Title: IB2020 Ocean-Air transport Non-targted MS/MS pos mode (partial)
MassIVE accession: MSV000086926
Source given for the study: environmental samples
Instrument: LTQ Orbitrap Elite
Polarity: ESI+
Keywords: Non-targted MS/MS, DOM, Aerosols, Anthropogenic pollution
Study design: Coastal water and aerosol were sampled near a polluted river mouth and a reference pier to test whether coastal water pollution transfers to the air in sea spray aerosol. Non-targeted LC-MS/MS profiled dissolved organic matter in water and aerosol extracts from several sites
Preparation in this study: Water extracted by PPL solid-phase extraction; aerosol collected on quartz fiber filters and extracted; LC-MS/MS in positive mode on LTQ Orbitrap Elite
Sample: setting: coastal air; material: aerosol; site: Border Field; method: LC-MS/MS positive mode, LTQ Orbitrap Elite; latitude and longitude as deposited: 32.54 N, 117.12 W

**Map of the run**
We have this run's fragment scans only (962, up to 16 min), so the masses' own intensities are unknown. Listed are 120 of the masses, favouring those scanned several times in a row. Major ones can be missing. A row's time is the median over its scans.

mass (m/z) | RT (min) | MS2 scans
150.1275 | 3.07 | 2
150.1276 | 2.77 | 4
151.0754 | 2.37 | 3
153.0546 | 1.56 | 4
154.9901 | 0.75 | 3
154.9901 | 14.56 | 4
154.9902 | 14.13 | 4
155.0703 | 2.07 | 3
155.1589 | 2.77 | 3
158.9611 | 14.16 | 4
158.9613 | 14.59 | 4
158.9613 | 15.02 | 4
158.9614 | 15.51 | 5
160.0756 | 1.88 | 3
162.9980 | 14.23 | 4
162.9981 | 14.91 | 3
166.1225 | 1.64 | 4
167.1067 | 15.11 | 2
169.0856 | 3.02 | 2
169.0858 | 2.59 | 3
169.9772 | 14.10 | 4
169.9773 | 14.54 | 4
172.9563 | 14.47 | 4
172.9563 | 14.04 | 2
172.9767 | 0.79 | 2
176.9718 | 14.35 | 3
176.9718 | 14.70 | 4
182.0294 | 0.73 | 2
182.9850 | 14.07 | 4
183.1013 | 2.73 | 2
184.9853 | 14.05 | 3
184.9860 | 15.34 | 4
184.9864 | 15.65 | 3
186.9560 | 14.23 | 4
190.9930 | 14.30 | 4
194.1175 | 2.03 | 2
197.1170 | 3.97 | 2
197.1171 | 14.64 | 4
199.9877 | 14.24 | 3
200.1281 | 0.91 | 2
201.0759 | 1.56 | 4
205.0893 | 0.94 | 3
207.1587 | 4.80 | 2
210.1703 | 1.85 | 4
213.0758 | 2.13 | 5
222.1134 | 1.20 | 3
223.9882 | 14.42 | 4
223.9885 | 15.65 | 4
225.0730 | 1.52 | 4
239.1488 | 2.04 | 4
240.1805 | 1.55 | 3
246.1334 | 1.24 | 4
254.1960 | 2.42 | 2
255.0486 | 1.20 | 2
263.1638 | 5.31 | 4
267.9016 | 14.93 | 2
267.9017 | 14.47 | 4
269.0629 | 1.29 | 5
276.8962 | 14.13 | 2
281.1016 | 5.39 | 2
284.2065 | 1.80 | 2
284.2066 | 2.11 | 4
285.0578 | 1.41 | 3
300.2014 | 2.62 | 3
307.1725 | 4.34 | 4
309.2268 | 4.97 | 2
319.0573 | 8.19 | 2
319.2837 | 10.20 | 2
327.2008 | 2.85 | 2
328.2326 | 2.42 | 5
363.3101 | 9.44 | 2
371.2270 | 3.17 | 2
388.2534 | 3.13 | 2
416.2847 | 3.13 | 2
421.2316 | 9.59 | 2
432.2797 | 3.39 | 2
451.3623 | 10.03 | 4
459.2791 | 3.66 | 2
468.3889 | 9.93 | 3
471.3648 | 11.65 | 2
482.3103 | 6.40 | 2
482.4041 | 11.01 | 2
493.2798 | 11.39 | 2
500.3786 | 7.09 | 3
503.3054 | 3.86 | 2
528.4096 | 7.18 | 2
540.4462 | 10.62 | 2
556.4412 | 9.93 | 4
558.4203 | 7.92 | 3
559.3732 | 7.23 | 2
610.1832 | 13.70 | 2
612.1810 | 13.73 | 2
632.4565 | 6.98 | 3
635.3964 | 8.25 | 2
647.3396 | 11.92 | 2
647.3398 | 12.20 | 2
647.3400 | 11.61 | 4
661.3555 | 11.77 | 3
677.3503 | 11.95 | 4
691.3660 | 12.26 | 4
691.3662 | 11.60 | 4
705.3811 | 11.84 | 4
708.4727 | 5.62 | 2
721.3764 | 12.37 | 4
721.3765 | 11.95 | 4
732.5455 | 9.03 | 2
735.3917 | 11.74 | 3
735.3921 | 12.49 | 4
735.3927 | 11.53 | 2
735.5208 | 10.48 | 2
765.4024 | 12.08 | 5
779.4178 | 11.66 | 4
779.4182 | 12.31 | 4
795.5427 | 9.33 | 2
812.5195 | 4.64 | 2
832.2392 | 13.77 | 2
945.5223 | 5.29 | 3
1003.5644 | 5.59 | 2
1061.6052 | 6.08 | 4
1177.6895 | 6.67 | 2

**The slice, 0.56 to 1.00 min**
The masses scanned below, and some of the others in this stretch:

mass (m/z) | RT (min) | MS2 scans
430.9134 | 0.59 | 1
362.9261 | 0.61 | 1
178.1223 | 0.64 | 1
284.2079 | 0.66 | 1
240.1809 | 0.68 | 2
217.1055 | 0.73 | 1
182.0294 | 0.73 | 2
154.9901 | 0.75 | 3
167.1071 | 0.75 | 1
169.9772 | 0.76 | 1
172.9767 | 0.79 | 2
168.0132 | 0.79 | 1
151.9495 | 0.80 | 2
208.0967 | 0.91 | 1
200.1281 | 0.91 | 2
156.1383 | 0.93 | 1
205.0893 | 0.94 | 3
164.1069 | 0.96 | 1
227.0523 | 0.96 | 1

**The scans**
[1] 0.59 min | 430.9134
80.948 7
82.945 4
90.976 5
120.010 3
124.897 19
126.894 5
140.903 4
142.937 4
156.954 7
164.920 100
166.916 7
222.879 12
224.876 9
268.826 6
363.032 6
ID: Likely salt cluster ion. Estimated probability 0.80.

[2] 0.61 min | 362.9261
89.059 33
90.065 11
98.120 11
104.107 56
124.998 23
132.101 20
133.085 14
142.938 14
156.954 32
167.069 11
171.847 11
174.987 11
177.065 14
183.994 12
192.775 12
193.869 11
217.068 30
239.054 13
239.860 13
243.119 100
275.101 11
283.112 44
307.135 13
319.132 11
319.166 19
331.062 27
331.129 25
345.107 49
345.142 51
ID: Likely salt cluster ion. A better scan would help confirm this. Estimated probability 0.76.

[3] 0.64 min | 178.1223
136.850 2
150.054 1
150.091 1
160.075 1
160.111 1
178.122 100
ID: C11H16NO+; most likely C11H15NO as [M+H]+. No structure assigned.

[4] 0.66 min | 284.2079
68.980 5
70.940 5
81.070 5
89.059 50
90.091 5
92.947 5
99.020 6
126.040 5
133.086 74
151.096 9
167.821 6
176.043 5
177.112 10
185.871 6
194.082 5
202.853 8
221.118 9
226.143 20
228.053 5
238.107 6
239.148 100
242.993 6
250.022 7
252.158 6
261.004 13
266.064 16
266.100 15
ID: Small ions: 81.070 C6H9+.

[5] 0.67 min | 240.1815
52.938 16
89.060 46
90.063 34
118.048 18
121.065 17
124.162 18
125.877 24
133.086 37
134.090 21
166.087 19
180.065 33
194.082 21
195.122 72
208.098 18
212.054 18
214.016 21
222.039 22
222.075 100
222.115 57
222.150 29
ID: Unknown.

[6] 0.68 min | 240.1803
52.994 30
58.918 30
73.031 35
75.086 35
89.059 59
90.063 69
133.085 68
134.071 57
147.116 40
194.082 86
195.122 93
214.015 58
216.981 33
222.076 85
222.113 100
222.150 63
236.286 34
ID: Composition C10H26NO5+; not identified further. A better scan would help confirm this.

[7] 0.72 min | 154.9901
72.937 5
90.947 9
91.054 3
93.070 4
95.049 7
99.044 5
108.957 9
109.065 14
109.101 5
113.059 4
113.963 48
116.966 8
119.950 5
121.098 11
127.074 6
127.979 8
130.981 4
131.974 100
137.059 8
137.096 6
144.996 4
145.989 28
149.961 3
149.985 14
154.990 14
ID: Likely inorganic or metal-containing ion. Estimated probability 0.80.

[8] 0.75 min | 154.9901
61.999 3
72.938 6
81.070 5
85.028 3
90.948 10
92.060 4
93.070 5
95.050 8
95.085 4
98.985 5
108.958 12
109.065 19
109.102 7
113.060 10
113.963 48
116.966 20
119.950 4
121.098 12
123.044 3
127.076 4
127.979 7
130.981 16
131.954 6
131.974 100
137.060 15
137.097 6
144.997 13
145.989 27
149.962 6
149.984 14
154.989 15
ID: Likely inorganic or metal-containing ion. Estimated probability 0.80.

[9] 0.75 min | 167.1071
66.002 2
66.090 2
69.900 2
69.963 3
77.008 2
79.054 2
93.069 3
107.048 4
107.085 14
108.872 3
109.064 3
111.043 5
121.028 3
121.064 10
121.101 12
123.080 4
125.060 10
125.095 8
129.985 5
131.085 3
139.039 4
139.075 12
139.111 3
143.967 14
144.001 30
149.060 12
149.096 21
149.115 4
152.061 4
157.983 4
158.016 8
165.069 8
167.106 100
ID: C10H15O2+; most likely C10H14O2 as [M+H]+. No structure assigned. Estimated probability 0.73.
Peak assignments: 167.106 precursor | 149.096 C10H13O+ loss of H2O | 139.111 C9H15O+ loss of CO | 139.075 C8H11O2+ loss of C2H4 | 131.085 C10H11+ loss of 2 H2O | 125.095 C8H13O+ loss of C2H2O | 125.060 C7H9O2+ loss of C3H6 | 123.080 C8H11O+ loss of C2H4O | 121.101 C9H13+ loss of CH2O2 | 121.064 C8H9O+ loss of C2H6O | 111.043 C6H7O2+ loss of C4H8 | 109.064 C7H9O+ loss of C3H6O | 107.085 C8H11+ loss of C2H4O2 | 107.048 C7H7O+ loss of C3H8O | 93.069 C7H9+ loss of C3H6O2 | 79.054 C6H7+ loss of C4H8O2
Structure candidates for C10H14O2 [M+H]+, most likely first: 0.06 Camphorquinone, CC12CCC(C(=O)C1=O)C2(C)C | 0.04 C=C(C)C1CC(=O)C2(C)OC2C1 | 0.90 other

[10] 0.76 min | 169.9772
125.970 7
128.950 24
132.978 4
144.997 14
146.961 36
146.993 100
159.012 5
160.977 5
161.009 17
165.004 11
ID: Likely inorganic or metal-containing ion. A better scan would help confirm this. Estimated probability 0.78.

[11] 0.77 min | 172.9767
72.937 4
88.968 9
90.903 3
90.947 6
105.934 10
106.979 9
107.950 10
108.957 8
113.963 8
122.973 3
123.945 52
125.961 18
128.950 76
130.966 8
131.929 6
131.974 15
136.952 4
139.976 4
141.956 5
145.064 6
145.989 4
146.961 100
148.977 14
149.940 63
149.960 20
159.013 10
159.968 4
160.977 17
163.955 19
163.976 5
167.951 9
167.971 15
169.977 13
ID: Likely inorganic or metal-containing ion. Estimated probability 0.80.

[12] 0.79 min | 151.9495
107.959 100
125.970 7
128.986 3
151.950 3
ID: Likely inorganic or metal-containing ion. Estimated probability 0.80.

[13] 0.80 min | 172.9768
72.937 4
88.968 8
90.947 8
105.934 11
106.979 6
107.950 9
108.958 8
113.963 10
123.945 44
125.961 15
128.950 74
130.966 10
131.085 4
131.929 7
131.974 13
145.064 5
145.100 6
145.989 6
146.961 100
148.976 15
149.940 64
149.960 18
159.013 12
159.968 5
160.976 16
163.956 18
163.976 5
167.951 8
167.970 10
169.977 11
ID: Likely inorganic or metal-containing ion. Estimated probability 0.80.

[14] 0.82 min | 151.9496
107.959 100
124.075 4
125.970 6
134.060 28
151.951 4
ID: Likely inorganic or metal-containing ion. Estimated probability 0.80.

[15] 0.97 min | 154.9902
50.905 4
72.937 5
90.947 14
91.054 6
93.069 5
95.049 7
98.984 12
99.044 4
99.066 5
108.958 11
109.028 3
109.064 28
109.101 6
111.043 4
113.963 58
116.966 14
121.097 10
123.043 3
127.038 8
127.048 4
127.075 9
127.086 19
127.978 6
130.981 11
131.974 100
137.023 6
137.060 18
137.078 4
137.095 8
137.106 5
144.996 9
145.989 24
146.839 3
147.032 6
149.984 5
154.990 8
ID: Likely inorganic or metal-containing ion. Estimated probability 0.80.

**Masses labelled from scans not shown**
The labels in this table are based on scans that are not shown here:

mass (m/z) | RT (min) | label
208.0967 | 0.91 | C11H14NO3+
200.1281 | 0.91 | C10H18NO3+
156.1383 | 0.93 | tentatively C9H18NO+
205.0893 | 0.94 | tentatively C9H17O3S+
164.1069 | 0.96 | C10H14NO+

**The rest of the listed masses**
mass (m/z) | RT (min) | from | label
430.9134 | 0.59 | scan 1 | probably a salt cluster ion
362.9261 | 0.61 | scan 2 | probably a salt cluster ion
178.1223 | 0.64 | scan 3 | probably C11H15NO [M+H]+
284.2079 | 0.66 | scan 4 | unknown
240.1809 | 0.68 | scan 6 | probably C10H26NO5+
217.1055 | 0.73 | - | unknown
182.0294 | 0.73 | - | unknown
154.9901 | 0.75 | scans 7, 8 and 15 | probably an inorganic or metal-containing ion
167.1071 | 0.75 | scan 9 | probably C10H14O2 [M+H]+
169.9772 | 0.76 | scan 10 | probably an inorganic or metal-containing ion
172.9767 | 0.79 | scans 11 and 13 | probably an inorganic or metal-containing ion
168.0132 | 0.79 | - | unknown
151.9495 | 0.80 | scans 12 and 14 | probably an inorganic or metal-containing ion
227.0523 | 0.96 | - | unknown